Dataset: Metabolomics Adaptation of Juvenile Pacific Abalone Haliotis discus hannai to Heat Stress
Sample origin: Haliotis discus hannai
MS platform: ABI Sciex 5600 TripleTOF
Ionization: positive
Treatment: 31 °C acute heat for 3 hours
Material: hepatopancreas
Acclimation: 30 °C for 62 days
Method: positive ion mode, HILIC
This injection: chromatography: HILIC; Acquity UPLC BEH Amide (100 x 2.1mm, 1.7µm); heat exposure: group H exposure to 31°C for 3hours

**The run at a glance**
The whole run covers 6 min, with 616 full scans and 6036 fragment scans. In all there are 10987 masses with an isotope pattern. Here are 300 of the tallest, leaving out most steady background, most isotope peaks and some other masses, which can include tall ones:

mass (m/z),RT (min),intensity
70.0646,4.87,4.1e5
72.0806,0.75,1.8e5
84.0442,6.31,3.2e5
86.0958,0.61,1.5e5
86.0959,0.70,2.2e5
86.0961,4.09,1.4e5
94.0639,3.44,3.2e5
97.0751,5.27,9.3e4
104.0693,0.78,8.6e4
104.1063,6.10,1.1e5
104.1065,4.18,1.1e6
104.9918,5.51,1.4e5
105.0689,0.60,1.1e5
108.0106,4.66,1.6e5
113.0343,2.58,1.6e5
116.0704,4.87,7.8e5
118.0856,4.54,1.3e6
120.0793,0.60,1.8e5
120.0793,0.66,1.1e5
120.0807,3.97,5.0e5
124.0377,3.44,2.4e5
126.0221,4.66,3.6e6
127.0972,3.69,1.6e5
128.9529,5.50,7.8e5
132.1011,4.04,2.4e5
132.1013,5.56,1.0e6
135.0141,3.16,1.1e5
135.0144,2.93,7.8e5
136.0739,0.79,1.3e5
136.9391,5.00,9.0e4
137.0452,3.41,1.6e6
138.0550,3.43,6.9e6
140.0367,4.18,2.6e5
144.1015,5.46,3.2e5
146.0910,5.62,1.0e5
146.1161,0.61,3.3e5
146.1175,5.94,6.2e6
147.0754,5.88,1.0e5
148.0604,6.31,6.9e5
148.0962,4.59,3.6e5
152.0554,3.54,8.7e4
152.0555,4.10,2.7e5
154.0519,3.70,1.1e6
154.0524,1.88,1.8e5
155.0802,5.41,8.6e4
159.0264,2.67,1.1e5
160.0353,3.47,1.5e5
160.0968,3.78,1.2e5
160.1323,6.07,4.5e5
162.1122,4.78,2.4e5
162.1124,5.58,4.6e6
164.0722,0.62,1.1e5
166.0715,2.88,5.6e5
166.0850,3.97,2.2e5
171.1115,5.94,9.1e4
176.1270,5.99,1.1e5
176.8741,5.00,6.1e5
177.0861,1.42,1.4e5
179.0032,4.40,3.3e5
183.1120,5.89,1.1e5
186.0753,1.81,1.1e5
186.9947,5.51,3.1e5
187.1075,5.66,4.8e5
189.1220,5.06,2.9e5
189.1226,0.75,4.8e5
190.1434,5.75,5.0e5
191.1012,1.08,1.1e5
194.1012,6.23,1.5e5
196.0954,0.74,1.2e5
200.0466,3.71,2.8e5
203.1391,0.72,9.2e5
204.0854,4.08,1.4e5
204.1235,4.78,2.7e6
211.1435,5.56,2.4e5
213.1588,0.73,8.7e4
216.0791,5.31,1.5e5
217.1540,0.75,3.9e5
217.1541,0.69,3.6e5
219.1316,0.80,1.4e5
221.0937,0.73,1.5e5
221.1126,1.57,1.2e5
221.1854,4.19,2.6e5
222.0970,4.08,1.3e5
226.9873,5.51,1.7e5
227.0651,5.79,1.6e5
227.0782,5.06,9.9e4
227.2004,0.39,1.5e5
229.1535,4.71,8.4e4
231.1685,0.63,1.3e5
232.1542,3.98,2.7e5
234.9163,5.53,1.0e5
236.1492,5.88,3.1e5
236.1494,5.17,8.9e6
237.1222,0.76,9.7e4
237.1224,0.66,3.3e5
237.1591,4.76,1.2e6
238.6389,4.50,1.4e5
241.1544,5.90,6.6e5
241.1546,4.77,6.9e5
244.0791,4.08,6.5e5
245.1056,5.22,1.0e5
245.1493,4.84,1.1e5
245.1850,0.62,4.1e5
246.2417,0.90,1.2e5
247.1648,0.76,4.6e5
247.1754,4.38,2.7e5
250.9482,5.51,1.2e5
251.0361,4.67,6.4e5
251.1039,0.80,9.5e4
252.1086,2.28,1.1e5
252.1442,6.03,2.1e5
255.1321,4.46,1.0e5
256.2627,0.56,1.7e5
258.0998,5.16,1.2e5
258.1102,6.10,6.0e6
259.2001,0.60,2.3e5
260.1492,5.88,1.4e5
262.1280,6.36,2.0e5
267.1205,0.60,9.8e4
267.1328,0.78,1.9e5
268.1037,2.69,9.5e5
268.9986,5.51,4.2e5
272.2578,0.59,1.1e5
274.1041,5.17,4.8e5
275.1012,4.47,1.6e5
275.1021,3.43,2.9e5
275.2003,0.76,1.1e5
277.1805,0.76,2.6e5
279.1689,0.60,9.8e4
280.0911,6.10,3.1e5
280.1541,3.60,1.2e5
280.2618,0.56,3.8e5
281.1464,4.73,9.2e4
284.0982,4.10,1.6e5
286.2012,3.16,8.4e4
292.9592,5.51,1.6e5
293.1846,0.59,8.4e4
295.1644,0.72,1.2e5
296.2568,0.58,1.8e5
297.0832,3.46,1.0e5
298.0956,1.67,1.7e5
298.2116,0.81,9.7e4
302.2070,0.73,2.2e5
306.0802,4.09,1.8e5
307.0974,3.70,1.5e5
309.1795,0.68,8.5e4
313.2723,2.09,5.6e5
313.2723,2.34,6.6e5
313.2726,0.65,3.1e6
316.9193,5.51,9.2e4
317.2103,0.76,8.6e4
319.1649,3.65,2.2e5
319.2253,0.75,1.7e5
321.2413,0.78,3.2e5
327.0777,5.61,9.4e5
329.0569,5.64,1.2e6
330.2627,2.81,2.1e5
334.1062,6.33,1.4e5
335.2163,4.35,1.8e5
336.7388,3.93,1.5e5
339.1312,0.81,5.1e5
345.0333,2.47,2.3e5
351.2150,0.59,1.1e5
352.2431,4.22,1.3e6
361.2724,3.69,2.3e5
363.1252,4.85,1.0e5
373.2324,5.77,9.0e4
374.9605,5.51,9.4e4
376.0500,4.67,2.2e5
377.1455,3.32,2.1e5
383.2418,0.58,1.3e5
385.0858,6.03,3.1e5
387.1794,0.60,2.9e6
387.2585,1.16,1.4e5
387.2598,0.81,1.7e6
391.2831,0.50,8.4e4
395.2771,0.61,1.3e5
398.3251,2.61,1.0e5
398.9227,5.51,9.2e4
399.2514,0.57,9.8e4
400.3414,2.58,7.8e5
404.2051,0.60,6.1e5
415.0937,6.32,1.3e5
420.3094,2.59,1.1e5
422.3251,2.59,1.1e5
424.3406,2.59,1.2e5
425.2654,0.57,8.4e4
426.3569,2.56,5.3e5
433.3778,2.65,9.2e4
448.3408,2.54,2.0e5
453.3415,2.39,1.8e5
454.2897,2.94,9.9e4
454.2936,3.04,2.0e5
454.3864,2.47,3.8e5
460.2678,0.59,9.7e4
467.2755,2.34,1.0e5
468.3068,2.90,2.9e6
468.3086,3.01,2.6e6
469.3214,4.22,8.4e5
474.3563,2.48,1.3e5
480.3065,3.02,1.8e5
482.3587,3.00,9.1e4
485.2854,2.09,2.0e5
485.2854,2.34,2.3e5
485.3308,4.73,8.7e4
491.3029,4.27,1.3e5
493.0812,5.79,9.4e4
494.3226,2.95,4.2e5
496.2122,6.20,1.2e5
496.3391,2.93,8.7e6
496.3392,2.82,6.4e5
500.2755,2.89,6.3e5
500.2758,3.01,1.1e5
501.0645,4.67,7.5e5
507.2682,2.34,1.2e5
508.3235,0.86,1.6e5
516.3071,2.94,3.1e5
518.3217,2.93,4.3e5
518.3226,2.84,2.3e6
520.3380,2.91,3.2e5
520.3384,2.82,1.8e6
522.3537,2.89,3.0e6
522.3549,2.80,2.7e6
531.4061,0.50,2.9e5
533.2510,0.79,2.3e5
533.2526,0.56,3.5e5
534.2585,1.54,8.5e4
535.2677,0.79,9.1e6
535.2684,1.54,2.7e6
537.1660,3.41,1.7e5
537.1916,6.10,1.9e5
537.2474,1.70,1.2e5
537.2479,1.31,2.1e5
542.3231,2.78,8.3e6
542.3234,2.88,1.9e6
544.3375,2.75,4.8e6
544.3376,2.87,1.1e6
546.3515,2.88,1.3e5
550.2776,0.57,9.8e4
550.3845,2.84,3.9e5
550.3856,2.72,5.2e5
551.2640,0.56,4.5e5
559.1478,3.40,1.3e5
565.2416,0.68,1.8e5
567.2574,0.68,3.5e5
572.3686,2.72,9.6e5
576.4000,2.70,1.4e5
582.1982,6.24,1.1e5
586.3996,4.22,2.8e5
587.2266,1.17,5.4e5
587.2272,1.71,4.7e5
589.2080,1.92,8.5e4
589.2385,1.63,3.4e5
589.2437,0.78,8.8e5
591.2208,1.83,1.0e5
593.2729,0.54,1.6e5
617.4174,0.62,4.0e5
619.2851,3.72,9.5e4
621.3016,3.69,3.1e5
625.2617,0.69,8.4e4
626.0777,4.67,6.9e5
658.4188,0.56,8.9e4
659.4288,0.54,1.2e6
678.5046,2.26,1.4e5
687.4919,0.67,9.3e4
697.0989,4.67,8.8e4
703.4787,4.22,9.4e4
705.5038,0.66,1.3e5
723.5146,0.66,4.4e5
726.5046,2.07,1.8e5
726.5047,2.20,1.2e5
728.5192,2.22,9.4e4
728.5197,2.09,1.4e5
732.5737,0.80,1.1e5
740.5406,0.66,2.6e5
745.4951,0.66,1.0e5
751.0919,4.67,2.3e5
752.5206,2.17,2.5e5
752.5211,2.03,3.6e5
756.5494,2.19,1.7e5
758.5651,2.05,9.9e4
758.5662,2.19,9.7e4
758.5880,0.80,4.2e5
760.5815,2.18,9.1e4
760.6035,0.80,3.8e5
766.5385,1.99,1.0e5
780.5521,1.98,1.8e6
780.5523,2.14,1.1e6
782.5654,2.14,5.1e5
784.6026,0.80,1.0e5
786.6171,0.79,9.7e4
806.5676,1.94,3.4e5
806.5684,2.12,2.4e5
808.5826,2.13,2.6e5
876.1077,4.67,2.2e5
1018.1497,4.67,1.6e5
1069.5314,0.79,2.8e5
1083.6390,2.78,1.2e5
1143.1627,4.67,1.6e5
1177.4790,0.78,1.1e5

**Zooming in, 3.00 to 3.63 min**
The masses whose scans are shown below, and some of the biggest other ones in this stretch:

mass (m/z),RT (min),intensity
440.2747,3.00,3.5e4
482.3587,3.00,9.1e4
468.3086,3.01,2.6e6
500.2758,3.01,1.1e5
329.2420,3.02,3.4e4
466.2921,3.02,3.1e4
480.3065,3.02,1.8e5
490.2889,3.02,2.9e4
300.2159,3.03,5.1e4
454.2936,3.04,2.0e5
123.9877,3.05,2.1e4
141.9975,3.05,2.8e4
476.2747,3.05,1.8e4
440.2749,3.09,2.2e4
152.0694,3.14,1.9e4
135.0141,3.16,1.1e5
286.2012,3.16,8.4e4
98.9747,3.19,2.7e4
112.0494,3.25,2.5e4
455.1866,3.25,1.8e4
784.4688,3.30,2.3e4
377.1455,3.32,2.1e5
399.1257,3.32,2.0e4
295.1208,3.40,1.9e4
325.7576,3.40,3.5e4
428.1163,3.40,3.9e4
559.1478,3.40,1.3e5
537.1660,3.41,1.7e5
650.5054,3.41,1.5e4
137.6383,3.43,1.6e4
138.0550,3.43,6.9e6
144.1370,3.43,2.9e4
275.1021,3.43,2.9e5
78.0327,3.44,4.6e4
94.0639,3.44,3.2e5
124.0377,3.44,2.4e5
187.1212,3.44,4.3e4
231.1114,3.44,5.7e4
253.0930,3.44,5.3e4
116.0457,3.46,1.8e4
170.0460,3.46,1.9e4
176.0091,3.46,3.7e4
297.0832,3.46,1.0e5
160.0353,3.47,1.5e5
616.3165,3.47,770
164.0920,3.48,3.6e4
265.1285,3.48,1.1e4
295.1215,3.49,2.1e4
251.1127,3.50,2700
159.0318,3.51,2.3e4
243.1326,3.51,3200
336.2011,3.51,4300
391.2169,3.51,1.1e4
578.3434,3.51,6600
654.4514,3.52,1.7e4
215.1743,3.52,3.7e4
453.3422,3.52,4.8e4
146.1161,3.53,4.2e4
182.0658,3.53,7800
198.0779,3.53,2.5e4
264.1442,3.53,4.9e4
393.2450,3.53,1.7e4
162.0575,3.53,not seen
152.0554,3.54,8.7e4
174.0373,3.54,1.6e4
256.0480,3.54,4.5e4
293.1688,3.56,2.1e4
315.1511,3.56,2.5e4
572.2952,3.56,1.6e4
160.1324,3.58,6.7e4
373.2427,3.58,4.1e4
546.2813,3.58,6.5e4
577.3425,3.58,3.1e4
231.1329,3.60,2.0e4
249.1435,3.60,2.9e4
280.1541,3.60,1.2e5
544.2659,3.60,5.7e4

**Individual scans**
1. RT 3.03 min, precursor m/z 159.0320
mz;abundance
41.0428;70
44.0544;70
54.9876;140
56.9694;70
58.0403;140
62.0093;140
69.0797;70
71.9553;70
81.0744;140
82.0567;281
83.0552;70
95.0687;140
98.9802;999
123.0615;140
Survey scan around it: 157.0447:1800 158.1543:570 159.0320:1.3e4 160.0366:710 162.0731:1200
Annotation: Likely inorganic or metal-containing ion. This scan alone may not settle the call. Estimated probability 0.78.

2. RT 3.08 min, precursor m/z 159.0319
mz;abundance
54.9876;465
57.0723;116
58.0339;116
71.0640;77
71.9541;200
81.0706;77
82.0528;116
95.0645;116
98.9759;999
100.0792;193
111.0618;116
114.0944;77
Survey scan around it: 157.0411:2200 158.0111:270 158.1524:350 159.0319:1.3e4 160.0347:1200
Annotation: Likely inorganic or metal-containing ion. This scan alone may not settle the call. Estimated probability 0.78.

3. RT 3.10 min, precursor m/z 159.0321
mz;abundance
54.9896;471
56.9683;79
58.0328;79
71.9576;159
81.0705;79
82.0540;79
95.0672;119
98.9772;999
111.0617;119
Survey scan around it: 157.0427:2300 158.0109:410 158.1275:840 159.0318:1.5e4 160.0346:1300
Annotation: Likely inorganic or metal-containing ion. Estimated probability 0.80.

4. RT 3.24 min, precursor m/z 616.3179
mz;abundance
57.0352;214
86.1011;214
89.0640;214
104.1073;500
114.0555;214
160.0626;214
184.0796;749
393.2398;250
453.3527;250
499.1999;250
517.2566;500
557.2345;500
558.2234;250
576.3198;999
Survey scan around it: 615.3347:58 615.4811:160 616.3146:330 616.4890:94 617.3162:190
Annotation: Low-mass fragments fit 104.1073 C5H14NO+, 57.0352 C3H5O+. Commonly read as 104.1073 (choline), though other structures fit.

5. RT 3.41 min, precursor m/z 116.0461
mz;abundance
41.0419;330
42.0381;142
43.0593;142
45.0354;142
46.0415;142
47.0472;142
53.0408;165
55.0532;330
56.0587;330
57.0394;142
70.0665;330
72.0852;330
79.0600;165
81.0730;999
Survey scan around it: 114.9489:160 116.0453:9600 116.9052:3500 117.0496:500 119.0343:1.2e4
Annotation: Ion formula probably C6H7NNa+. Another ion of the same compound would help confirm this. Much of the strong signal is not assigned to this ion.

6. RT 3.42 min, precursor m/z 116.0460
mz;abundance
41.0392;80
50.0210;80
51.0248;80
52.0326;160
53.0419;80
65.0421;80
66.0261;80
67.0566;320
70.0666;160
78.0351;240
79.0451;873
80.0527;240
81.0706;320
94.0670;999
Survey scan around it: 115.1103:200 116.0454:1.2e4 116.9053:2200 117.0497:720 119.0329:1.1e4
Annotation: The ion is C6H7NNa+. Another ion of the same compound would help confirm this. Much of the strong signal is not assigned to this ion.

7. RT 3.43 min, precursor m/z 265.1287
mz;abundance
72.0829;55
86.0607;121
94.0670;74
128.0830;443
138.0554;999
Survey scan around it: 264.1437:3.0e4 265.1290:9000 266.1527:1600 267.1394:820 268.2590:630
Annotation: Tentative formulas, best first: C12H17N4O3+ 0.51. Under C12H17N4O3+: peaks explained: 138.0554 C7H8NO2+, 128.0830 C5H10N3O+, 94.0670 C6H8N+, 86.0607 C4H8NO+, 72.0829 C4H10N+.

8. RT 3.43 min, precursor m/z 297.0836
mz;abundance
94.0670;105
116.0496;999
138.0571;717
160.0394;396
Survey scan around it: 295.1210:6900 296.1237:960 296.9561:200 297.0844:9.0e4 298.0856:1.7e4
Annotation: The ion is C14H14N2NaO4+. Estimated probability 0.99. Likely class: Pyridines and derivatives.
Annotated peaks:
94.0670: C6H8N+
116.0496: C8H6N+ (C6H8NNaO4 lost)
138.0571: C7H8NO2+ (C7H6NNaO2 lost)

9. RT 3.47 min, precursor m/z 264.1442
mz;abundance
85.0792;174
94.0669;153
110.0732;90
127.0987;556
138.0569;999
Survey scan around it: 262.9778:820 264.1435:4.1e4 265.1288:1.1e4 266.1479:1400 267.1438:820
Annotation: Tentative formulas, best first: C11H22NO6+ 0.56. The first would be C11H21NO6 as [M+H]+. Under C11H22NO6+: fragments: 138.0569 C7H8NO2+, 94.0669 C6H8N+.

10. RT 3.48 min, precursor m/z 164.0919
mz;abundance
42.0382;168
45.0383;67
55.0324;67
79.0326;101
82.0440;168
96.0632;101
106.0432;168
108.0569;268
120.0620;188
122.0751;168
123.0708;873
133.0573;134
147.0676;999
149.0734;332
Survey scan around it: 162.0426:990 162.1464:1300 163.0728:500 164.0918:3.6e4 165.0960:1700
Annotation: Precursor loses NH3 to 147.0676.

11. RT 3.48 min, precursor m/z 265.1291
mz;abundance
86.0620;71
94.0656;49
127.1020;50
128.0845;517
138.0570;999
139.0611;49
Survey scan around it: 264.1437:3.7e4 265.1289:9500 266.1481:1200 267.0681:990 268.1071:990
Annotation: Tentative formulas, best first: C12H17N4O3+ 0.87. Under C12H17N4O3+: peaks explained: 138.0570 C7H8NO2+, 94.0656 C6H8N+, 86.0620 C4H8NO+.

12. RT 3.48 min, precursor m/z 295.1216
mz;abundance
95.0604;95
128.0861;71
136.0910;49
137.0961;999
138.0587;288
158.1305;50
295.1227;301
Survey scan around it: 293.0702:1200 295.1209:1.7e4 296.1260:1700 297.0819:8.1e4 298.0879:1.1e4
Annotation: Tentative formulas, best first: C13H19N4O2S+ 0.11.

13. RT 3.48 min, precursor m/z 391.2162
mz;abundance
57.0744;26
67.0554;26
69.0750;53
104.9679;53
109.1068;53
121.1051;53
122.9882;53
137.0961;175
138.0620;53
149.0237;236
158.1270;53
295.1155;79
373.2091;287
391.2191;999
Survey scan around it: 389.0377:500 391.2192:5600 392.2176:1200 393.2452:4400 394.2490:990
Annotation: Precursor loses H2O to 373.2091. Low-mass fragments fit 67.0554 C5H7+.

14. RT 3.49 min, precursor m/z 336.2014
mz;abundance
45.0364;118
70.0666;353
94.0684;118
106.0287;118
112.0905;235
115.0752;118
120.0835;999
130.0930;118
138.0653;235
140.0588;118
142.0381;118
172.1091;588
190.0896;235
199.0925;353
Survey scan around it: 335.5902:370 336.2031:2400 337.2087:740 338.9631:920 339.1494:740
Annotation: Low-mass fragments fit 70.0666 C4H8N+. Commonly read as 70.0666 (proline immonium), though other structures fit.

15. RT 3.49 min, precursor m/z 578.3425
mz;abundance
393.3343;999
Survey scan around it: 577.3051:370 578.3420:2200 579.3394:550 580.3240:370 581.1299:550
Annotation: Likely formula C26H48N4O10 ([M+H]+, ion C26H49N4O10+). The selected precursor is its M+1 isotope peak. Estimated probability 0.85.

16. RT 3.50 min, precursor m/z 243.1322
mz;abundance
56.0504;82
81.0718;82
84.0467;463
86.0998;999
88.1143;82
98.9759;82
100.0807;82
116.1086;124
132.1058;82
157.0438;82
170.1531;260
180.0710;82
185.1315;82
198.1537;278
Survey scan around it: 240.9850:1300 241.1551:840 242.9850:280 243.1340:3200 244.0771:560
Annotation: Ion formula probably C11H19N2O4+. This spectrum alone may not be enough to confirm it. Much of the strong signal is not assigned to this ion.

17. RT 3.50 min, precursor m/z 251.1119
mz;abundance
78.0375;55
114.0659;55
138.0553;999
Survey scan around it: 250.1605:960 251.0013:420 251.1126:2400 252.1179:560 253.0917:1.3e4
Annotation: Tentative formulas, best first: C11H15N4O3+ 0.12. Low-mass fragments fit 114.0659 C4H8N3O+.

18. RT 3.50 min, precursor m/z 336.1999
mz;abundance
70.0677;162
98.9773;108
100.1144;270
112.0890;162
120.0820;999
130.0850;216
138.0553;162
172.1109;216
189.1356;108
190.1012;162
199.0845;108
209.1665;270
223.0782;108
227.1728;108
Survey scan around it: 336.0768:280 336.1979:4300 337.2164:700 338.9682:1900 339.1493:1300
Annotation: Ion formula probably C16H26N5O3+. Estimated probability 0.65.
Annotated peaks:
100.1144: C6H14N+
120.0820: C8H10N+
138.0553: C7H8NO2+ (C9H18N4O lost)
189.1356: C7H17N4O2+ (C9H9NO lost)
199.0845: C7H11N4O3+ (C9H15N lost)
209.1665: C12H21N2O+ (C4H5N3O2 lost)

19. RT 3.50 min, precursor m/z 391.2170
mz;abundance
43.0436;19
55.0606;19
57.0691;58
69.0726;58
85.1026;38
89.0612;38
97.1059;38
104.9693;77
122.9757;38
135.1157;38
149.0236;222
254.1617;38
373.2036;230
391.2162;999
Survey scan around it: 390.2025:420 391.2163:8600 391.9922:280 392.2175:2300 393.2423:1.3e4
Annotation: Low-mass fragments fit 89.0612 C4H9O2+, 85.1026 C6H13+, 57.0691 C4H9+. Commonly read as 89.0612 (polyethylene glycol unit), though other structures fit.

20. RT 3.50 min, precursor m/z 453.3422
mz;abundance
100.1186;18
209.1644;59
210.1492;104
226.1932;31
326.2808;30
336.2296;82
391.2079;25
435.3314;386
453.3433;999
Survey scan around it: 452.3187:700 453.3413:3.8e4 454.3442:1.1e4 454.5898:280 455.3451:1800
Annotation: The ion is C24H45N4O4+.

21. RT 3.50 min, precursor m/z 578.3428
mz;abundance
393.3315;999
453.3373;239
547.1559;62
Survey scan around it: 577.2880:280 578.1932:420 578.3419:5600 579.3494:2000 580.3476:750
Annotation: Ion formula probably C28H53NO9P+. This scan alone may not settle the call. Estimated probability 0.73.
Annotated peaks:
453.3373: C23H50O6P+ (C5H3NO3 lost)

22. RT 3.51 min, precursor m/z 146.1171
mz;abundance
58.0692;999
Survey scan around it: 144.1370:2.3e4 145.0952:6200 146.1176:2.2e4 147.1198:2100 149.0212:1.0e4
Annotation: Ion formula probably C7H16NO2+. May be an in-source fragment. Much of the strong signal is not assigned to this ion.

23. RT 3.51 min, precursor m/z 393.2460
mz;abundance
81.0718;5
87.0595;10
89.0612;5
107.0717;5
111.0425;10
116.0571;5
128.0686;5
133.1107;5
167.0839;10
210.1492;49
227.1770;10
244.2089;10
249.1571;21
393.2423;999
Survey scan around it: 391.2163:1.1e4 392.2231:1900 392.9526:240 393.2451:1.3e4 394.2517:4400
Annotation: Low-mass fragments fit 89.0612 C4H9O2+, 81.0718 C6H9+.

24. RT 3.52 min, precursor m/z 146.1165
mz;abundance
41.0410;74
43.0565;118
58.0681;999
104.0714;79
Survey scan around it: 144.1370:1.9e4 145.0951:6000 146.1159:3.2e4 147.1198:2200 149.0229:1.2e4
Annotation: Ion formula probably C7H16NO2+. May be an in-source fragment. Much of the strong signal is not assigned to this ion.

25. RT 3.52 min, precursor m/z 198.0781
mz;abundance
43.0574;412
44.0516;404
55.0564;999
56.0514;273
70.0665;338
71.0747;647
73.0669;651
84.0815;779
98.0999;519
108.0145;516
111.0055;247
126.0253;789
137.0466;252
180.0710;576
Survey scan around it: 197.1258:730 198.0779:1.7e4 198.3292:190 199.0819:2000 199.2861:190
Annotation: Low-mass fragments fit 84.0815 C5H10N+, 73.0669 C4H9O+, 70.0665 C4H8N+, 56.0514 C3H6N+. Commonly read as 84.0815 (lysine or pipecolate immonium), 70.0665 (proline immonium), though other structures fit.

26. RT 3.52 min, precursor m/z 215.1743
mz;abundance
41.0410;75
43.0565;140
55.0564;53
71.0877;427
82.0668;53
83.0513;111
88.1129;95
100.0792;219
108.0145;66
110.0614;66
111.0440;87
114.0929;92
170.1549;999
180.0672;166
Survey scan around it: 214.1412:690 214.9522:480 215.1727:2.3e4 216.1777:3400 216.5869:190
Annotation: Ion formula probably C11H23N2O2+. Another ion of the same compound would help confirm this. Estimated probability 0.79.
Annotated peaks:
82.0668: C5H8N+ (C6H15NO2 lost)
83.0513: C5H7O+ (C6H16N2O lost)
88.1129: C5H14N+ (C6H9NO2 lost)
110.0614: C6H8NO+
111.0440: C6H7O2+
114.0929: C6H12NO+ (C5H11NO lost)
170.1549: C10H20NO+ (CH3NO lost)

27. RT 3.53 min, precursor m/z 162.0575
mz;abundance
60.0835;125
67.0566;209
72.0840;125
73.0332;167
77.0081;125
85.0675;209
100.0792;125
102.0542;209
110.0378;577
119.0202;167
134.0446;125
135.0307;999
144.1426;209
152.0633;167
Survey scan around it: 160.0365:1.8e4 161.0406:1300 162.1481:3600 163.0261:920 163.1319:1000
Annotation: Unassigned.

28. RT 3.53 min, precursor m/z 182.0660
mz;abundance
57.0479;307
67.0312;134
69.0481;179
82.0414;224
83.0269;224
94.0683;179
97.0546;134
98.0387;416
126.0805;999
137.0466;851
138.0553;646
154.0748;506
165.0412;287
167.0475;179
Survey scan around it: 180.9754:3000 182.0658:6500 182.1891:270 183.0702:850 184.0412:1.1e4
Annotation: Likely formula C6H7N5O2 ([M+H]+, ion C6H8N5O2+). Much of the strong signal is not assigned to this ion.

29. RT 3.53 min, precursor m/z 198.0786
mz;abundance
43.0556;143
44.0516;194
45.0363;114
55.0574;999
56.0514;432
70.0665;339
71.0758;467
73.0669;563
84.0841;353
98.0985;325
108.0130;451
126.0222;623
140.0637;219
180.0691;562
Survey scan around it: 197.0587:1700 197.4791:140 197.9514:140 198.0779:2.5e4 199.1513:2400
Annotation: Precursor loses H2O to 180.0691. Low-mass fragments fit 73.0669 C4H9O+, 70.0665 C4H8N+, 56.0514 C3H6N+, 43.0556 C3H7+. Commonly read as 70.0665 (proline immonium), though other structures fit.

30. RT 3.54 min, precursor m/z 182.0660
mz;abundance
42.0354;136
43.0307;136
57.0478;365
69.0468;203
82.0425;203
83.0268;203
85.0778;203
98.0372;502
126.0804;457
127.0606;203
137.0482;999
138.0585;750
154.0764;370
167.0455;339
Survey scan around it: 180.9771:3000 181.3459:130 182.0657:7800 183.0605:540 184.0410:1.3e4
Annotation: Likely formula C6H7N5O2 ([M+H]+, ion C6H8N5O2+).

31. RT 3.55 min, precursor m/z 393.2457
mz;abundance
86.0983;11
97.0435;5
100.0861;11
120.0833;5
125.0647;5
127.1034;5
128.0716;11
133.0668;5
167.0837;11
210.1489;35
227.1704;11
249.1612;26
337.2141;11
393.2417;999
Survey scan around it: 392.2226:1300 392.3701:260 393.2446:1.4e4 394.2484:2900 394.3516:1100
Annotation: Low-mass fragments fit 100.0861 C4H10N3+, 86.0983 C5H12N+. Commonly read as 86.0983 (leucine or isoleucine immonium), though other structures fit.

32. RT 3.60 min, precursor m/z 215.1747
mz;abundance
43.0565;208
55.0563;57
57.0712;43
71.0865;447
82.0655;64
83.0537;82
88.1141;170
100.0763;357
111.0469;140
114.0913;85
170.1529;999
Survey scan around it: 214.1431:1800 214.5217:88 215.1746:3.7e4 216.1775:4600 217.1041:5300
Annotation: Ion formula probably C11H23N2O2+. Another ion of the same compound would help confirm this.

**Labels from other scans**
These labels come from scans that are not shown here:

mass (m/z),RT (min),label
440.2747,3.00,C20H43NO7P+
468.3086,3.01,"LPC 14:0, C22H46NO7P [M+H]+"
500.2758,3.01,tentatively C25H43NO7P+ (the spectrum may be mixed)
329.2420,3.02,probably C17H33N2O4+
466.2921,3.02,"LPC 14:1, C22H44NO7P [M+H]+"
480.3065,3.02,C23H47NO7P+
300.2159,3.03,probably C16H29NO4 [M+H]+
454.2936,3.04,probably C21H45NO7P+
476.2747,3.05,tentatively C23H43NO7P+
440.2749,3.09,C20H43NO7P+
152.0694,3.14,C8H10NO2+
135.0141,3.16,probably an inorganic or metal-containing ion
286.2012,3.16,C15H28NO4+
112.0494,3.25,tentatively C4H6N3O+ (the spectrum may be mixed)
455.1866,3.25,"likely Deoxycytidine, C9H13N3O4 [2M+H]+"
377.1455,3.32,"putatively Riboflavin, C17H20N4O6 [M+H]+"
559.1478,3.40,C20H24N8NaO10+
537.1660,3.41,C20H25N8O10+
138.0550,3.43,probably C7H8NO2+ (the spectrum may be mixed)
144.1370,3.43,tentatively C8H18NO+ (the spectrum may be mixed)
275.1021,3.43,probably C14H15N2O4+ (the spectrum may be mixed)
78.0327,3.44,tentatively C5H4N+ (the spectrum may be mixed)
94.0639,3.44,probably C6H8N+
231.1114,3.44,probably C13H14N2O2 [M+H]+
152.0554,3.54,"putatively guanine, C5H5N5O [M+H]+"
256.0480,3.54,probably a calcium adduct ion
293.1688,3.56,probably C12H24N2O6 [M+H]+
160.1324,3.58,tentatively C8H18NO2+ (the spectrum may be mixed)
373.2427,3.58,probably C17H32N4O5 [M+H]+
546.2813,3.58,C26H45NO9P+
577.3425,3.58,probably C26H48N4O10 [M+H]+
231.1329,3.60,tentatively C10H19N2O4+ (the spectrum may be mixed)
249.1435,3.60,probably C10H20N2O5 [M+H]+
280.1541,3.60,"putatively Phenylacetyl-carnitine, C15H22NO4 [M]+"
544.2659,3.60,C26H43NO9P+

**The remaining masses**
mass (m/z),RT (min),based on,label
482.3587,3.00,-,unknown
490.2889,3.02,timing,probably [M+Na]+ of the molecule that gives 468.3086 (LPC 14:0)
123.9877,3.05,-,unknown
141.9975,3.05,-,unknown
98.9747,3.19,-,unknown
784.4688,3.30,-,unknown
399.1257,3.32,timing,probably [M+Na]+ of the molecule that gives 377.1455 (putatively Riboflavin)
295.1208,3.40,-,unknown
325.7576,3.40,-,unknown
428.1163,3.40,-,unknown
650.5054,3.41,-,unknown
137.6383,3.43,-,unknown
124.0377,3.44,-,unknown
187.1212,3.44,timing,probably [2M+H]+ of the molecule that gives 94.0639 (C6H7N)
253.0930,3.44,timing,probably [M+Na]+ of the molecule that gives 231.1114 (C13H14N2O2)
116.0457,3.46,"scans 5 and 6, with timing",probably [M+Na]+ of the molecule that gives 94.0639 (C6H7N)
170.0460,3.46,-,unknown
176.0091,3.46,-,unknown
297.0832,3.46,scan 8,C14H14N2NaO4+
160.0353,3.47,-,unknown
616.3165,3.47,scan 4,unknown
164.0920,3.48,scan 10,unknown
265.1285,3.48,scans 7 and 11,unknown
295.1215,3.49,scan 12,unknown
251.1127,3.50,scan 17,unknown
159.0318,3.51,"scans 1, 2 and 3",probably an inorganic or metal-containing ion
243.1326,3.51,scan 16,tentatively C11H19N2O4+ (the spectrum may be mixed)
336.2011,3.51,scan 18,tentatively C16H26N5O3+
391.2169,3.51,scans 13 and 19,unknown
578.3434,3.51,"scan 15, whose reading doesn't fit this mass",unknown
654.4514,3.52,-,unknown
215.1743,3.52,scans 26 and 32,tentatively C11H23N2O2+
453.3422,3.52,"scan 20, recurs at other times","probably C24H45N4O4+ (perhaps background, or a peak's tail)"
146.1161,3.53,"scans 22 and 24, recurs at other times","tentatively C7H16NO2+ (the spectrum may be mixed) (perhaps background, or a peak's tail)"
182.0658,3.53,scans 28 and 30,probably C6H7N5O2 [M+H]+ (the spectrum may be mixed)
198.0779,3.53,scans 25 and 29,unknown
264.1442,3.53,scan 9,unknown
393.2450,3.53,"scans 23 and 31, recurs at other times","unknown (perhaps background, or a peak's tail)"
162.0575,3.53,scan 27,unknown
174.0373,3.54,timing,probably [M+Na]+ of the molecule that gives 152.0554 (putatively guanine)
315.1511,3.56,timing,probably [M+Na]+ of the molecule that gives 293.1688 (C12H24N2O6)
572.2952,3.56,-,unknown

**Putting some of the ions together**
- At 3.01 min, 2 masses probably come from one molecule, LPC 14:0 (C22H46NO7P): 468.3086 [M+H]+ and 490.2889 [M+Na]+.
- At 3.32 min, 2 masses probably come from one molecule, putatively Riboflavin (C17H20N4O6): 377.1455 [M+H]+ and 399.1257 [M+Na]+.
- At 3.44 min, 2 masses probably come from one molecule, C13H14N2O2: 231.1114 [M+H]+ and 253.0930 [M+Na]+.
- At 3.44 min, 3 masses probably come from one molecule, C6H7N: 94.0639 [M+H]+, 116.0457 [M+Na]+ and 187.1212 [2M+H]+.
- At 3.54 min, 2 masses probably come from one molecule, putatively guanine (C5H5N5O): 152.0554 [M+H]+ and 174.0373 [M+Na]+.
- At 3.56 min, 2 masses probably come from one molecule, C12H24N2O6: 293.1688 [M+H]+ and 315.1511 [M+Na]+.